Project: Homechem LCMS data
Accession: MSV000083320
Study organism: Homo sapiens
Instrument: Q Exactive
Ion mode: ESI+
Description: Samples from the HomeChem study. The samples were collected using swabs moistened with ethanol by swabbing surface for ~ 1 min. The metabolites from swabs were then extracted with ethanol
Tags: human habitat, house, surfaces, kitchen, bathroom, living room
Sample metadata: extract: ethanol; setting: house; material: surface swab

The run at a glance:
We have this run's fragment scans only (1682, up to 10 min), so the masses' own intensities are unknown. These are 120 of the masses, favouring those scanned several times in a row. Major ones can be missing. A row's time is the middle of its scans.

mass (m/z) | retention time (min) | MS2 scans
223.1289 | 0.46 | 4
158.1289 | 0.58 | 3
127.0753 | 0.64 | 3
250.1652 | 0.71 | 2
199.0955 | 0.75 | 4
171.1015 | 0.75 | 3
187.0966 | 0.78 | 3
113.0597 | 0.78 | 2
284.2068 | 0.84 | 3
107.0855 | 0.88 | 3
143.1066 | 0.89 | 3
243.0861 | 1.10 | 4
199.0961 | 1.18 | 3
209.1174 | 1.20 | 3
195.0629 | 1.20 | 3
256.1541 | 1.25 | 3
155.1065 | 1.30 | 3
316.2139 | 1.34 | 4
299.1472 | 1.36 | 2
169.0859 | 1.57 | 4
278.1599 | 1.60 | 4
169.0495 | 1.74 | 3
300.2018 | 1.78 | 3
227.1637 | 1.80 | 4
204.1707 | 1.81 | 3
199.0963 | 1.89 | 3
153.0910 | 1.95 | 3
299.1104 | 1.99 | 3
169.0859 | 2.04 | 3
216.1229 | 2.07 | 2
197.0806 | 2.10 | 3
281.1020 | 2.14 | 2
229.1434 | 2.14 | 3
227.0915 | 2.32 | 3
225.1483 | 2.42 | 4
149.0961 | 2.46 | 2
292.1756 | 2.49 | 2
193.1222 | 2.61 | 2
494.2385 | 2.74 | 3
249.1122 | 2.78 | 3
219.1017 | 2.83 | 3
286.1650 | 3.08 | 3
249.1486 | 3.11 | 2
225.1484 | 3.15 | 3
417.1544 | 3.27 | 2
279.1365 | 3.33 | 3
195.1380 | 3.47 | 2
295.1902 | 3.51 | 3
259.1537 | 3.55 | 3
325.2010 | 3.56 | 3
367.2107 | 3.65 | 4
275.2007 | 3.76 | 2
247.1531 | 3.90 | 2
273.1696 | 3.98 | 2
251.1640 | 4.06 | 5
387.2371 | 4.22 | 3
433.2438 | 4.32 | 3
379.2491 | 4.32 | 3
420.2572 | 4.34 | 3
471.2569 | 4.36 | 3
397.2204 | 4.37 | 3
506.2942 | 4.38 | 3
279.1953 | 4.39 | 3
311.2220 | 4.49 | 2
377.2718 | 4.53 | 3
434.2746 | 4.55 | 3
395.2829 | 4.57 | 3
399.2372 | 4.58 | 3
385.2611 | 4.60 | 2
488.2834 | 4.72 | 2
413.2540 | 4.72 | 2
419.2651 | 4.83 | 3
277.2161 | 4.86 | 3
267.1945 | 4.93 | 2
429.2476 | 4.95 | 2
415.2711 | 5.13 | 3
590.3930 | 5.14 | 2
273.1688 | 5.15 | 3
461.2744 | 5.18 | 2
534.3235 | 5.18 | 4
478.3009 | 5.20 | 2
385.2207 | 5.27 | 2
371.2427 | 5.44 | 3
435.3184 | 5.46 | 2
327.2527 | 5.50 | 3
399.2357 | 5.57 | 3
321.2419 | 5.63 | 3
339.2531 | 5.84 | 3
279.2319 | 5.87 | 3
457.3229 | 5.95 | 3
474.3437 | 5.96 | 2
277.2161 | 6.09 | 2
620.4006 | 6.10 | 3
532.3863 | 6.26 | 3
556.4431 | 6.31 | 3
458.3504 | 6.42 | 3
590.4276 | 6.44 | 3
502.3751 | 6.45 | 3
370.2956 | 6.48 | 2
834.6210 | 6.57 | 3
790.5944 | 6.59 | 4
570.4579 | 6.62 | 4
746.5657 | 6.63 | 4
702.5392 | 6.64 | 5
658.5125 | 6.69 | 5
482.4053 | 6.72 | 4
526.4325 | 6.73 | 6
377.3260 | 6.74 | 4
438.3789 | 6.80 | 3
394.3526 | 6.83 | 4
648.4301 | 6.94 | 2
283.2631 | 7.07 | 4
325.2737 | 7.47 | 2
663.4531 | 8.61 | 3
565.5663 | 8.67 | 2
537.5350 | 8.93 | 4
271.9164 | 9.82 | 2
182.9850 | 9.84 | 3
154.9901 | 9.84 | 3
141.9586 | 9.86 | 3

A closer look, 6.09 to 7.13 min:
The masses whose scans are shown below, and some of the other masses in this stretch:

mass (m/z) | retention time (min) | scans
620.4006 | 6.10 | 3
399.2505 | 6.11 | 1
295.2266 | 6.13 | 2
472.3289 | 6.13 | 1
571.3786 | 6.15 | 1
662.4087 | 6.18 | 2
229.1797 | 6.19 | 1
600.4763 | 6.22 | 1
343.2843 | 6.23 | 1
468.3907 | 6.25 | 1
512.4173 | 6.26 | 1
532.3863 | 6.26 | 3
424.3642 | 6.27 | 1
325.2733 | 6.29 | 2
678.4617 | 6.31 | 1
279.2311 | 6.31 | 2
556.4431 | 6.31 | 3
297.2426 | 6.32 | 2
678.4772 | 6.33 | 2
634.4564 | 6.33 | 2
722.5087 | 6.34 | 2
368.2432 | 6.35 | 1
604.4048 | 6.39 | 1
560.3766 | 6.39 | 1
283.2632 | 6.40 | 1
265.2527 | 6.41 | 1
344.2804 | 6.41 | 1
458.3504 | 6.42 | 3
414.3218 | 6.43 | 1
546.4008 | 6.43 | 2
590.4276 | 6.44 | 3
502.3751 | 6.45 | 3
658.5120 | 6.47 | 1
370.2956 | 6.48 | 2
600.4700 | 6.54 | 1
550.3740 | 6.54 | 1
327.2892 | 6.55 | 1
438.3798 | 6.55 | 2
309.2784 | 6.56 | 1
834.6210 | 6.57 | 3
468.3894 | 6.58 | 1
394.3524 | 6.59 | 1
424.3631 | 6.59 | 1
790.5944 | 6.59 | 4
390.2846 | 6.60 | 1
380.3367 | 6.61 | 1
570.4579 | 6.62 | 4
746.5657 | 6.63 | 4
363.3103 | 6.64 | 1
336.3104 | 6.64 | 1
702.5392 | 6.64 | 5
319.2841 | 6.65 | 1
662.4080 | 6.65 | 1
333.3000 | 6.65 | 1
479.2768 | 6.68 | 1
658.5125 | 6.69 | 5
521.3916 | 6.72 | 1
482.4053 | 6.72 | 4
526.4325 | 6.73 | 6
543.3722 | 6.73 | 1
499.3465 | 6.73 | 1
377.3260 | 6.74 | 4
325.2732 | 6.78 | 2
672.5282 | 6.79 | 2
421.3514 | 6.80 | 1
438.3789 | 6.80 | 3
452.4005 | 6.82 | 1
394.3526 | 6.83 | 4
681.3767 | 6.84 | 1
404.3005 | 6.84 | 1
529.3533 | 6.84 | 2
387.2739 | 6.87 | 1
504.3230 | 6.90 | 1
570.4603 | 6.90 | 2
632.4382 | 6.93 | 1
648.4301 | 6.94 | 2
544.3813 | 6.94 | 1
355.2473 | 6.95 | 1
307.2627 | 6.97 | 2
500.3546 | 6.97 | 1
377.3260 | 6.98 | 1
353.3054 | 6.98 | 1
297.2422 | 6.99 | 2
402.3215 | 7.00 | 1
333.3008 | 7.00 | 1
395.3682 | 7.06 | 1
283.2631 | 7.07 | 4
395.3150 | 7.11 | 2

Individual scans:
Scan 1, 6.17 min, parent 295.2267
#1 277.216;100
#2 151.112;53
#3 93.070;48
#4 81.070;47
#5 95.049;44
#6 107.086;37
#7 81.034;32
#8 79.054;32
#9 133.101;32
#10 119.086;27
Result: Mass differences fit H2O to 277.216. C18H31O3+; most likely C18H30O3 as [M+H]+. No structure assigned. Confidence 0.97. Class: Fatty Acyls.

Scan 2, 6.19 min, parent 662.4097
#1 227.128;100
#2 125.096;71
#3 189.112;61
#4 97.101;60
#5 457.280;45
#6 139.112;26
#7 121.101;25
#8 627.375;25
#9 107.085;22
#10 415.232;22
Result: Tentative composition C33H60NO12+.

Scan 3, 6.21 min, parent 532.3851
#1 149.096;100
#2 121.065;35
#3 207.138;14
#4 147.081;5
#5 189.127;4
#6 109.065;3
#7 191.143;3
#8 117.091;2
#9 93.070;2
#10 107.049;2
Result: Tentative composition C28H54NO8+. A better scan would help confirm this. Confidence 0.73.
Ranked candidates for C28H50O8 [M+NH4]+:
  CC(C)(C)CC(C)(C)c1ccc(OCCOCCOCCOCCOCCOCCOCCO)cc1: 44%
  something else: 56%

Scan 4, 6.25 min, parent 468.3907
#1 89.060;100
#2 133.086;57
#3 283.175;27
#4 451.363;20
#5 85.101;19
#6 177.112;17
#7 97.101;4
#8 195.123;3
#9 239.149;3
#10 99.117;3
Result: C24H54NO7+; most likely C24H50O7 as [M+NH4]+. No structure assigned. Confidence 0.83. Class: Organooxygen compounds.
Ranked candidates for C24H50O7 [M+NH4]+:
  Hexaethylene glycol monododecyl ether, CCCCCCCCCCCCOCCOCCOCCOCCOCCOCCO: 38%
  CCCCCCCCCCC(C)OCCOCCOCCOCCOCCOCCO (in silico): 5%
  something else: 57%

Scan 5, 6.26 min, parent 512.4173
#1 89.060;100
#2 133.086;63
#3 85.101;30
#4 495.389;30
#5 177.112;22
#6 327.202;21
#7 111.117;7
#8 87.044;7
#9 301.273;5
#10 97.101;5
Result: [M+NH4]+ of C26H54O8; a weak lead is Dodecylheptaglycol, CCCCCCCCCCCCOCCOCCOCCOCCOCCOCCOCCO or something close to it. Confidence 0.70. Class: Organooxygen compounds.

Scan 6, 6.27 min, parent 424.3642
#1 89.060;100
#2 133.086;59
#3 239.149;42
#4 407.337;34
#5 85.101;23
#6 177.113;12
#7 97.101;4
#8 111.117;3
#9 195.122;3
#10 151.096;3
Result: Mass differences fit NH3 to 407.337. [M+NH4]+ of C22H46O6; probably Laureth-5, CCCCCCCCCCCCOCCOCCOCCOCCOCCO or a near isomer. Confidence 0.81. Class: Organooxygen compounds.

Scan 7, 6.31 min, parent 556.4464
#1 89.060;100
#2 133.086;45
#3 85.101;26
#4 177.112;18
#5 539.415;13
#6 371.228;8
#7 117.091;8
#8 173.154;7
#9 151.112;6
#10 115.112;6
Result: Low-mass fragments fit 173.154 C10H21O2+, 133.086 C6H13O3+, 117.091 C6H13O2+, 89.060 C4H9O2+, 85.101 C6H13+.

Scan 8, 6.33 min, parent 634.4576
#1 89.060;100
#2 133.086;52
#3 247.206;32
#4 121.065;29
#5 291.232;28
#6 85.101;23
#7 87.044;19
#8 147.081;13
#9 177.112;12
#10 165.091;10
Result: Low-mass fragments fit 133.086 C6H13O3+, 121.065 C8H9O+, 89.060 C4H9O2+, 87.044 C4H7O2+, 85.101 C6H13+.

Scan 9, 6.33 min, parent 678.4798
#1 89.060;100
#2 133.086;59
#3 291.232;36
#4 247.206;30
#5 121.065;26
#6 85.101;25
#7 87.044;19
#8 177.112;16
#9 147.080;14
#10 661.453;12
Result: Mass differences fit NH3 to 661.453. [M+NH4]+ of C35H64O11; a weak lead is CCCCCCCCCc1ccc(OCCOCCOCCOCCOCCOCCOCCOCCOCCOCCO)cc1 or something close to it. Confidence 0.52. Class: Phenol ethers.
Ranked candidates for C35H64O11 [M+NH4]+:
  CCCCCCCCCc1ccc(OCCOCCOCCOCCOCCOCCOCCOCCOCCOCCO)cc1: 18%
  CCCCCCC(C)(C)c1ccc(OCCOCCOCCOCCOCCOCCOCCOCCOCCOCCO)cc1: 14%
  CC(C)CC(C)CC(C)c1ccc(OCCOCCOCCOCCOCCOCCOCCOCCOCCOCCO)cc1: 6%
  something else: 62%

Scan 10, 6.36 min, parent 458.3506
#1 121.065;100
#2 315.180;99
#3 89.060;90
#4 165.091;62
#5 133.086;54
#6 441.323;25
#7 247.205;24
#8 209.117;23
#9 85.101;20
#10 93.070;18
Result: Low-mass fragments fit 133.086 C6H13O3+, 121.065 C8H9O+, 93.070 C7H9+, 89.060 C4H9O2+, 85.101 C6H13+.

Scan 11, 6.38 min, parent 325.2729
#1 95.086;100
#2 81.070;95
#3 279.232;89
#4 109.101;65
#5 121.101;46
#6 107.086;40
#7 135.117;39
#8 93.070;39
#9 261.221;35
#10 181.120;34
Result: Mass differences fit C2H6O to 279.232. C20H37O3+; most likely C20H36O3 as [M+H]+. No structure assigned. Confidence 0.86. Class: Fatty Acyls.

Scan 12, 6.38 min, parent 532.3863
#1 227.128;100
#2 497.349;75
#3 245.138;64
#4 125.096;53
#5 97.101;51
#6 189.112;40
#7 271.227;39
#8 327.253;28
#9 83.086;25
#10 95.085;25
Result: Mass differences fit H2O + NH3 to 497.349. Tentative composition C28H54NO8+.

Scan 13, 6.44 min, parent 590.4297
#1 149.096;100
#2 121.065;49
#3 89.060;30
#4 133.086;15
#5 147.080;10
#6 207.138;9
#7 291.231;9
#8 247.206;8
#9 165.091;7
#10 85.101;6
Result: Low-mass fragments fit 149.096 C10H13O+, 133.086 C6H13O3+, 121.065 C8H9O+, 89.060 C4H9O2+, 85.101 C6H13+.

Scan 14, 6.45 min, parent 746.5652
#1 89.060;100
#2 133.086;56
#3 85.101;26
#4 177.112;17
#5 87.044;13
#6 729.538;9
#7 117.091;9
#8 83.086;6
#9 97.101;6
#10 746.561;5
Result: [M+NH4]+ of C37H76O13; a weak lead is CCCCCCCCCCCCCOCCOCCOCCOCCOCCOCCOCCOCCOCCOCCOCCOCCO or something close to it. Confidence 0.50.
Ranked candidates for C37H76O13 [M+NH4]+:
  CCCCCCCCCCCCCOCCOCCOCCOCCOCCOCCOCCOCCOCCOCCOCCOCCO: 37%
  CC(C)CCCCCCCCCCOCCOCCOCCOCCOCCOCCOCCOCCOCCOCCOCCOCCO: 4%
  something else: 59%

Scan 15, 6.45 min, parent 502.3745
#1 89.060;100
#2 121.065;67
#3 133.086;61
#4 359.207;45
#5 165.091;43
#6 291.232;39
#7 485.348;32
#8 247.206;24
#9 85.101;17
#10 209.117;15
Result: Mass differences fit NH3 to 485.348. C27H52NO7+; most likely C27H48O7 as [M+NH4]+. No structure assigned. Confidence 1.00. Class: Benzene and substituted derivatives.
Ranked candidates for C27H48O7 [M+NH4]+:
  CCCCCCC(C)(C)c1ccc(OCCOCCOCCOCCOCCOCCO)cc1: 21%
  CCCCCCCCCc1ccc(OCCOCCOCCOCCOCCOCCO)cc1: 14%
  something else: 65%

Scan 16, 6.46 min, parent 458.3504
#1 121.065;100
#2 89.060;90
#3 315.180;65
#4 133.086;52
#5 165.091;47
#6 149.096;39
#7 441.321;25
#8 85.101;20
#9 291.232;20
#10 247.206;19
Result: Low-mass fragments fit 149.096 C10H13O+, 133.086 C6H13O3+, 121.065 C8H9O+, 89.060 C4H9O2+, 85.101 C6H13+.

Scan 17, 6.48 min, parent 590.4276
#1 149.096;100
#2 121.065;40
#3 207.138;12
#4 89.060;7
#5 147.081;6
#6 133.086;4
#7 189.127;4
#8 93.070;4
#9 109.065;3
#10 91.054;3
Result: C31H60NO9+; most likely C31H56O9 as [M+NH4]+. No structure assigned. Confidence 0.71.
Ranked candidates for C31H56O9 [M+NH4]+:
  CCCCCCCCCc1ccc(OCCOCCOCCOCCOCCOCCOCCOCCO)cc1: 27%
  CCCCCCCCCc1ccccc1OCCOCCOCCOCCOCCOCCOCCOCCO: 5%
  CCCCCCC(C)(C)c1ccc(OCCOCCOCCOCCOCCOCCOCCOCCO)cc1: 4%
  something else: 64%

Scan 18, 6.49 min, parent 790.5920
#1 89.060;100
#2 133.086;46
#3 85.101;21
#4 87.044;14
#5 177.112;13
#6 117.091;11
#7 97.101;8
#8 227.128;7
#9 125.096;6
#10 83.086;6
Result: C39H84NO14+; most likely C39H80O14 as [M+NH4]+. No structure assigned. Confidence 0.82.
Ranked candidates for C39H80O14 [M+NH4]+:
  CCCCCCCCCCCCCOCCOCCOCCOCCOCCOCCOCCOCCOCCOCCOCCOCCOCCO: 45%
  CC(C)CCCCCCCCCCOCCOCCOCCOCCOCCOCCOCCOCCOCCOCCOCCOCCOCCO: 5%
  something else: 50%

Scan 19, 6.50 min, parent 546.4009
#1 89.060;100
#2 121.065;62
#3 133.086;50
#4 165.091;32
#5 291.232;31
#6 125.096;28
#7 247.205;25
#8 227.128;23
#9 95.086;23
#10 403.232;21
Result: [M+NH4]+ of C29H52O8; a weak lead is CCCCCCCCCc1ccc(OCCOCCOCCOCCOCCOCCOCCO)cc1 or something close to it. Confidence 0.52.
Ranked candidates for C29H52O8 [M+NH4]+:
  CCCCCCCCCc1ccc(OCCOCCOCCOCCOCCOCCOCCO)cc1: 23%
  CCCCCCC(C)(C)c1ccc(OCCOCCOCCOCCOCCOCCOCCO)cc1: 11%
  CCCCCCCCCc1ccccc1OCCOCCOCCOCCOCCOCCOCCO: 5%
  CCC(C)CCC(CC)c1ccc(OCCOCCOCCOCCOCCOCCOCCO)cc1: 4%
  something else: 57%

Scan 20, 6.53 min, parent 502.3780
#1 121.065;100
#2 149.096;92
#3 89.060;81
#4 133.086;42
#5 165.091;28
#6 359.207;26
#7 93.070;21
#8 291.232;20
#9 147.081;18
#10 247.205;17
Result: Low-mass fragments fit 165.091 C10H13O2+, 149.096 C10H13O+, 133.086 C6H13O3+, 121.065 C8H9O+, 89.060 C4H9O2+.

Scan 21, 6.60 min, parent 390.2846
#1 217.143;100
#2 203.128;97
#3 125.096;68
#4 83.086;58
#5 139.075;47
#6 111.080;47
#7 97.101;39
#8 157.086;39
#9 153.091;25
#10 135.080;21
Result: C20H40NO6+; most likely C20H36O6 as [M+NH4]+. No structure assigned. Confidence 0.96. Class: Fatty Acyls.

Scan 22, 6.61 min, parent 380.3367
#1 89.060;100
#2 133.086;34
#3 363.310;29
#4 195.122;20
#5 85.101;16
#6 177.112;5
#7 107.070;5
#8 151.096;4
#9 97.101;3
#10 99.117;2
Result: Mass differences fit NH3 to 363.310. [M+NH4]+ of C20H42O5; probably 3,6,9,12-Tetraoxatetracosan-1-ol, CCCCCCCCCCCCOCCOCCOCCOCCO or a near isomer. Confidence 0.83. Class: Organooxygen compounds.

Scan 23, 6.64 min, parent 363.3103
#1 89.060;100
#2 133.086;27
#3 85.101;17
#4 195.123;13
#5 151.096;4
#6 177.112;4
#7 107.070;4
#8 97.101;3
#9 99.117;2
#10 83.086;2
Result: Elutes with scan 22, and the two masses fit one molecule, C20H42O5, as [M+NH4]+ there and [M+H]+ here. The ion is then C20H43O5+.

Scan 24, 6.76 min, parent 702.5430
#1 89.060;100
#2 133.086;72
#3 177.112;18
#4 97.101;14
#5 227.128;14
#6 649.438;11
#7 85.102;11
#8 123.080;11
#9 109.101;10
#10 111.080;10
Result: Low-mass fragments fit 133.086 C6H13O3+, 123.080 C8H11O+, 97.101 C7H13+, 89.060 C4H9O2+, 85.102 C6H13+.

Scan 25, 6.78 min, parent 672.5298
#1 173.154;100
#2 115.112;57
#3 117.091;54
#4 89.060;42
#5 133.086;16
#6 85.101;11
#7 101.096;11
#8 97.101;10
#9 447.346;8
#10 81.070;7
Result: Low-mass fragments fit 173.154 C10H21O2+, 133.086 C6H13O3+, 117.091 C6H13O2+, 115.112 C7H15O+, 89.060 C4H9O2+.

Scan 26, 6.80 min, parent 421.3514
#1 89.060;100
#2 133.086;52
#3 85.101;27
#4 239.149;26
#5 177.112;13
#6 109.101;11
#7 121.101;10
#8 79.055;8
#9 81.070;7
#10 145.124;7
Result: C23H49O6+; most likely C23H48O6 as [M+H]+. No structure assigned. Confidence 0.97. Class: Organooxygen compounds.

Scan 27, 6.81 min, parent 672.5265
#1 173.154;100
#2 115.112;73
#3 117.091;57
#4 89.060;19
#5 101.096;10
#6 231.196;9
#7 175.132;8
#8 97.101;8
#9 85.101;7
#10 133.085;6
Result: C34H74NO11+; most likely C34H70O11 as [M+NH4]+. No structure assigned. Confidence 0.95. Class: Organooxygen compounds.
Ranked candidates for C34H70O11 [M+NH4]+:
  CCCCOC(C)COC(C)COC(C)COC(C)COC(C)COC(C)COC(C)COC(C)COC(C)COC(C)CO: 15%
  CCCCOCC(C)OCC(C)OCC(C)OCC(C)OCC(C)OCC(C)OCC(C)OCC(C)OCC(C)OCC(C)O (in silico): 12%
  something else: 73%

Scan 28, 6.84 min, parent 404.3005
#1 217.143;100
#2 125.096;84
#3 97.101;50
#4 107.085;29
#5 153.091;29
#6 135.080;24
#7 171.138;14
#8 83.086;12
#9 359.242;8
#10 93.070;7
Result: C21H42NO6+; most likely C21H38O6 as [M+NH4]+. No structure assigned. Confidence 0.99. Class: Fatty Acyls.
Ranked candidates for C21H38O6 [M+NH4]+:
  CCOC(=O)CCCCCCCOC(=O)CCCCCCCC(=O)OCC (in silico): 12%
  CCOC(=O)CCCCCCCC(=O)OCCCCCCCCCC(=O)O (in silico): 7%
  something else: 81%

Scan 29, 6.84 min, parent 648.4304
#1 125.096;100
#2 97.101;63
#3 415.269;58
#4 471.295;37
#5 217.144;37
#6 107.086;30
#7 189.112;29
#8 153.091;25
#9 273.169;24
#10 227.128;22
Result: C33H62NO11+; most likely C33H58O11 as [M+NH4]+. No structure assigned. Confidence 0.98.

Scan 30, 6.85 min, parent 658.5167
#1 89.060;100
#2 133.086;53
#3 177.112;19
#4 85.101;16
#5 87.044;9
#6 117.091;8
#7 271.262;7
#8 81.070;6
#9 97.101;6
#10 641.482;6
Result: Low-mass fragments fit 133.086 C6H13O3+, 117.091 C6H13O2+, 89.060 C4H9O2+, 87.044 C4H7O2+, 85.101 C6H13+.

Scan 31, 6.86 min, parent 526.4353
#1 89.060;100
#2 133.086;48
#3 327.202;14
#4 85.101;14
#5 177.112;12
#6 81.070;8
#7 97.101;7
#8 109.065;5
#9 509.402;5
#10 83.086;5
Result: Low-mass fragments fit 133.086 C6H13O3+, 97.101 C7H13+, 89.060 C4H9O2+, 85.101 C6H13+, 81.070 C6H9+.

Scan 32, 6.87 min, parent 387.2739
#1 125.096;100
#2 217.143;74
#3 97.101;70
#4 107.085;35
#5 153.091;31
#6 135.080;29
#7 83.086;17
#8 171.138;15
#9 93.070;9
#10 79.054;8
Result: Comes out with scan 28, and together they fit one molecule, C21H38O6, as [M+NH4]+ there and [M+H]+ here. So this ion is probably C21H39O6+.
Ranked candidates for C21H38O6 [M+H]+:
  CCOC(=O)CCCCCCCOC(=O)CCCCCCCC(=O)OCC (in silico): 15%
  something else: 85%

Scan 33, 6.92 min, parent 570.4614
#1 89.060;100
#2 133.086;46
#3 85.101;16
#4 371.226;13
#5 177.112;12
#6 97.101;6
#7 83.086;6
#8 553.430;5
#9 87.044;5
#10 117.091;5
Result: Low-mass fragments fit 133.086 C6H13O3+, 97.101 C7H13+, 89.060 C4H9O2+, 85.101 C6H13+, 83.086 C6H11+.

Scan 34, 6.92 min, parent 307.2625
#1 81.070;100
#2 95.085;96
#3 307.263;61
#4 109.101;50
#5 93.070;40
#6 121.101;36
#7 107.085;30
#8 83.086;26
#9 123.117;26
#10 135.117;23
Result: Composition C20H35O2+; not identified further. Confidence 1.00. Class: Fatty Acyls.

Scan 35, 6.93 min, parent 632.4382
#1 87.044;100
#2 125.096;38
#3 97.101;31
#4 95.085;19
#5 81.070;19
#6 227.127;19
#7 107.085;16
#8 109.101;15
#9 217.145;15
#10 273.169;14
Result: Tentative composition C33H62NO10+. A better scan would help confirm this. Confidence 0.69.
Ranked candidates for C33H58O10 [M+NH4]+:
  CCCCCCCCCc1ccc(OCCOCCOCCOCCOCCOCCOCCOCCOC(C)=O)cc1: 39%
  CCCCCCCCCc1ccc(OCCOCCOCCOCCOCCOCCOCCOCCOCC=O)cc1: 3%
  something else: 58%

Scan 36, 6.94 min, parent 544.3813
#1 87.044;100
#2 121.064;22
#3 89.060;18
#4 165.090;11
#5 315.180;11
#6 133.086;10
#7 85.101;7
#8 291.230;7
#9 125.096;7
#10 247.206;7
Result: [M+NH4]+ of C29H50O8; best candidate, uncertain: CCCCCCCCCc1ccc(OCCOCCOCCOCCOCCOCCOC(C)=O)cc1. Confidence 0.51. Class: Phenol ethers.
Ranked candidates for C29H50O8 [M+NH4]+:
  CCCCCCCCCc1ccc(OCCOCCOCCOCCOCCOCCOC(C)=O)cc1: 51%
  CCCCCCCCCc1ccc(OCCOCCOCCOCCOCCOCCCC(=O)O)cc1: 6%
  CCCCCCCCCc1ccc(OCCOCCOCCOCCOCCOCCOCC=O)cc1: 4%
  CCCCCCCCCc1ccc(OCCOCCOCCOCCOCCOCCC(=O)OC)cc1: 3%
  something else: 36%

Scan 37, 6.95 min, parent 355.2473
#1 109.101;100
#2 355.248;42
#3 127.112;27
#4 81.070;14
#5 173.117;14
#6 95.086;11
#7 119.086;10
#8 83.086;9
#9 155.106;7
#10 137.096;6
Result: Composition C20H35O5+; not identified further. Confidence 0.97.

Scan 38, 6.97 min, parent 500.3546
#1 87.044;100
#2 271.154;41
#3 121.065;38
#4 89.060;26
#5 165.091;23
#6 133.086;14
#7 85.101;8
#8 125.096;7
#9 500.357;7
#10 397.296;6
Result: Low-mass fragments fit 165.091 C10H13O2+, 133.086 C6H13O3+, 121.065 C8H9O+, 89.060 C4H9O2+, 87.044 C4H7O2+.

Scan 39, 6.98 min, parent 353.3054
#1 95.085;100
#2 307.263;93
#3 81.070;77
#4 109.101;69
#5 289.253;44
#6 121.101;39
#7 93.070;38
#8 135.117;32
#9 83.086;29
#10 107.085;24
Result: Mass differences fit C2H6O to 307.263. Tentatively the lipid FA 20:2;O ethyl ester (C22H40O3, [M+H]+). Confidence 0.75.

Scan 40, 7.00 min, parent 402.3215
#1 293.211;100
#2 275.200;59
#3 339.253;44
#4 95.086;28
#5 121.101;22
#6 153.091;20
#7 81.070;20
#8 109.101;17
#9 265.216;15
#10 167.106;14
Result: C22H44NO5+; most likely C22H40O5 as [M+NH4]+. No structure assigned. Confidence 0.81.

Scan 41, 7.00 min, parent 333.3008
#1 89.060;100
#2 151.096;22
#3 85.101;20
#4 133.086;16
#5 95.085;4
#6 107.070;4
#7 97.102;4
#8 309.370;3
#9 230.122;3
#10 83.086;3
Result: [M+H]+ of C19H40O4; a weak lead is 2-[2-(2-tridecoxyethoxy)ethoxy]ethanol, CCCCCCCCCCCCCOCCOCCOCCO or something close to it. Confidence 0.61. Class: Organooxygen compounds.

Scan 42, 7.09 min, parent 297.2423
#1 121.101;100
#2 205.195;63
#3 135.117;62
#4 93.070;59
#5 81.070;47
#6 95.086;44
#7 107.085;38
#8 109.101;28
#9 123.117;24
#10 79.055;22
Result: Composition C18H33O3+; not identified further. Confidence 1.00.

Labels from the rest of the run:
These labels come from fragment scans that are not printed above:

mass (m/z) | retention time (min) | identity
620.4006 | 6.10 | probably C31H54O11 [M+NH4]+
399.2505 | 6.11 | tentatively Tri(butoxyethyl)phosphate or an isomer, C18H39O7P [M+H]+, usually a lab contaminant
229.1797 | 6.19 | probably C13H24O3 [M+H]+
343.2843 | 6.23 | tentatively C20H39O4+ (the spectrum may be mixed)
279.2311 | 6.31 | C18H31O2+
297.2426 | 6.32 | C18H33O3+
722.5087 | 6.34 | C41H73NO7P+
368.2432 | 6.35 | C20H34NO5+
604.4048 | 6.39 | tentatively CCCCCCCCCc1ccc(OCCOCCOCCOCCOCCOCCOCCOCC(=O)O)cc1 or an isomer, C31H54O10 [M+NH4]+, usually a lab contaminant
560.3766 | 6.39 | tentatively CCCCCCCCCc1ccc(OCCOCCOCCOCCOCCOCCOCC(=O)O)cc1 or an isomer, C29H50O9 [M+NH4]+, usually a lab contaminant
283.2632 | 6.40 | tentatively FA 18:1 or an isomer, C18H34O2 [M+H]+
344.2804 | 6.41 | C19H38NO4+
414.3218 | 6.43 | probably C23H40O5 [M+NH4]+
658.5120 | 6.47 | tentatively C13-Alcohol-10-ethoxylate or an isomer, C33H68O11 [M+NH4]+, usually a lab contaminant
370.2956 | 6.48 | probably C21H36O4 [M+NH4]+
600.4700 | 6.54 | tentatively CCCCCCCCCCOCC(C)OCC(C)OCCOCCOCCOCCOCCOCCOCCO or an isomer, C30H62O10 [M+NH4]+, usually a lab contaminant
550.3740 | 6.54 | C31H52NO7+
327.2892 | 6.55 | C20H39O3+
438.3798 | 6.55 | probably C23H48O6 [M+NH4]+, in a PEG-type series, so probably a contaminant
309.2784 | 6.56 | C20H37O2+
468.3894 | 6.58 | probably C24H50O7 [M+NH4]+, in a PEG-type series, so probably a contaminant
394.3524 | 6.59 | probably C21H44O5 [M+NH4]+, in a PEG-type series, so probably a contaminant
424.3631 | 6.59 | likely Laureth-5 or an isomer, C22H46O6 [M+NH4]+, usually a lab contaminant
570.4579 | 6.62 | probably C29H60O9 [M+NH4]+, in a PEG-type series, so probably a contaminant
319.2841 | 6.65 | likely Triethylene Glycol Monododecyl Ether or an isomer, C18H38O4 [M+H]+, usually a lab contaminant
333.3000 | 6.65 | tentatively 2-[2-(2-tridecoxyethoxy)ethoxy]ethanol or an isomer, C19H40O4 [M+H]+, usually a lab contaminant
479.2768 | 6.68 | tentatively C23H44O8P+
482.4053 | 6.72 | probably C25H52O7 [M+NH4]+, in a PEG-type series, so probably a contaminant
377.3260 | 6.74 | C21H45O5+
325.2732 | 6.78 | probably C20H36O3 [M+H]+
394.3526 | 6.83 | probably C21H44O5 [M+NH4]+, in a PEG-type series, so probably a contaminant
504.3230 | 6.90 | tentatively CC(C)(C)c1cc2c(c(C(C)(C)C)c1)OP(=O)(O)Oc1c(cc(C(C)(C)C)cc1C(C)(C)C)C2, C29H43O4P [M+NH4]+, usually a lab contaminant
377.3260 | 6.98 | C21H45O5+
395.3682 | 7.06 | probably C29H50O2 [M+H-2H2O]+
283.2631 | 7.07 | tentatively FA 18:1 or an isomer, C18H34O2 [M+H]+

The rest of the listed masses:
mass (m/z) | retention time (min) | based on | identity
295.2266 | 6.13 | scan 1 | probably C18H30O3 [M+H]+
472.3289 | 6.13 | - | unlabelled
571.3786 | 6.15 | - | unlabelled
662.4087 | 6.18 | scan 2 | tentatively C33H60NO12+
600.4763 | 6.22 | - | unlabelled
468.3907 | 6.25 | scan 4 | probably C24H50O7 [M+NH4]+, in a PEG-type series, so probably a contaminant
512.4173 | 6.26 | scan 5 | tentatively Dodecylheptaglycol or an isomer, C26H54O8 [M+NH4]+, usually a lab contaminant
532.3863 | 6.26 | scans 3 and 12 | tentatively C28H54NO8+
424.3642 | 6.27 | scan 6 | likely Laureth-5 or an isomer, C22H46O6 [M+NH4]+, usually a lab contaminant
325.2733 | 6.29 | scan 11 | probably C20H36O3 [M+H]+
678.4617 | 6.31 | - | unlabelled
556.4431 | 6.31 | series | probably an ethoxylated polymer, one of a series 44.026 Da apart in neutral mass
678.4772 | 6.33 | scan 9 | tentatively CCCCCCCCCc1ccc(OCCOCCOCCOCCOCCOCCOCCOCCOCCOCCO)cc1 or an isomer, C35H64O11 [M+NH4]+, usually a lab contaminant
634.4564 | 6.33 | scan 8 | unlabelled
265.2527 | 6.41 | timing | probably [M+H-H2O]+ of the molecule that gives 283.2632 (tentatively FA 18:1 or an isomer)
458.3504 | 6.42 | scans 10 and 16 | unlabelled
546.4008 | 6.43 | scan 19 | tentatively CCCCCCCCCc1ccc(OCCOCCOCCOCCOCCOCCOCCO)cc1 or an isomer, C29H52O8 [M+NH4]+, usually a lab contaminant
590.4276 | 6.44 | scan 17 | probably C31H56O9 [M+NH4]+
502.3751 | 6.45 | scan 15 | probably C27H48O7 [M+NH4]+
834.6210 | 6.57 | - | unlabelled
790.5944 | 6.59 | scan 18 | probably C39H80O14 [M+NH4]+
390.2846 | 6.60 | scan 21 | probably C20H36O6 [M+NH4]+
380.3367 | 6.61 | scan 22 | likely 3,6,9,12-Tetraoxatetracosan-1-ol or an isomer, C20H42O5 [M+NH4]+, usually a lab contaminant
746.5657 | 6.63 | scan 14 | tentatively CCCCCCCCCCCCCOCCOCCOCCOCCOCCOCCOCCOCCOCCOCCOCCOCCO or an isomer, C37H76O13 [M+NH4]+, usually a lab contaminant
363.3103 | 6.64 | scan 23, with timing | probably [M+H]+ of the molecule that gives 380.3367 (likely 3,6,9,12-Tetraoxatetracosan-1-ol or an isomer), usually a lab contaminant
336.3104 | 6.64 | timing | probably [M+NH4]+ of the molecule that gives 319.2841 (likely Triethylene Glycol Monododecyl Ether or an isomer), usually a lab contaminant
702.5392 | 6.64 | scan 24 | unlabelled
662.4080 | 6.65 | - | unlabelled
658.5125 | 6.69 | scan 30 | unlabelled
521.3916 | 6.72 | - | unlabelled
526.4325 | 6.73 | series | probably an ethoxylated polymer, one of a series 44.026 Da apart in neutral mass
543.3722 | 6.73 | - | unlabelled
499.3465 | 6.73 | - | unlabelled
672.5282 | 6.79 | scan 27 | probably C34H70O11 [M+NH4]+
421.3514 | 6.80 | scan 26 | probably C23H48O6 [M+H]+
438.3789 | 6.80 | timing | probably [M+NH4]+ of the molecule that gives 421.3514 (C23H48O6)
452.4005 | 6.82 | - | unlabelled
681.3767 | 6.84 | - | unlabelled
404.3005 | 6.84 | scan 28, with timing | probably [M+NH4]+ of the molecule that gives 387.2739 (C21H38O6)
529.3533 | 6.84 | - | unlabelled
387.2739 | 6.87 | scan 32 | probably C21H38O6 [M+H]+
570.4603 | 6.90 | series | probably an ethoxylated polymer, one of a series 44.026 Da apart in neutral mass
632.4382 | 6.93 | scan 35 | tentatively C33H62NO10+
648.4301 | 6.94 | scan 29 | probably C33H58O11 [M+NH4]+
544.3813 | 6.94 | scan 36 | tentatively CCCCCCCCCc1ccc(OCCOCCOCCOCCOCCOCCOC(C)=O)cc1, C29H50O8 [M+NH4]+, usually a lab contaminant
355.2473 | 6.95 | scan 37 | C20H35O5+
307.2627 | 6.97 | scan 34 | C20H35O2+
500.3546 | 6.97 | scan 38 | unlabelled
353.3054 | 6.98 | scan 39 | tentatively FA 20:2;O ethyl ester, C22H40O3 [M+H]+
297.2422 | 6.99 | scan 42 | C18H33O3+
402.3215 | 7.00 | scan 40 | probably C22H40O5 [M+NH4]+
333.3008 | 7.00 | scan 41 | tentatively 2-[2-(2-tridecoxyethoxy)ethoxy]ethanol or an isomer, C19H40O4 [M+H]+, usually a lab contaminant
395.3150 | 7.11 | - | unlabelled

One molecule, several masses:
- At 6.40 min, 2 masses probably come from one molecule, tentatively FA 18:1 or an isomer (C18H34O2): 283.2632 [M+H]+ and 265.2527 [M+H-H2O]+.
- At 6.61 min, 2 masses probably come from one molecule, likely 3,6,9,12-Tetraoxatetracosan-1-ol or an isomer (C20H42O5), usually a lab contaminant: 380.3367 [M+NH4]+ and 363.3103 [M+H]+.
- At 6.65 min, 2 masses probably come from one molecule, likely Triethylene Glycol Monododecyl Ether or an isomer (C18H38O4), usually a lab contaminant: 319.2841 [M+H]+ and 336.3104 [M+NH4]+.
- At 6.80 min, 2 masses probably come from one molecule, C23H48O6: 421.3514 [M+H]+ and 438.3789 [M+NH4]+.
- At 6.87 min, 2 masses probably come from one molecule, C21H38O6: 387.2739 [M+H]+ and 404.3005 [M+NH4]+.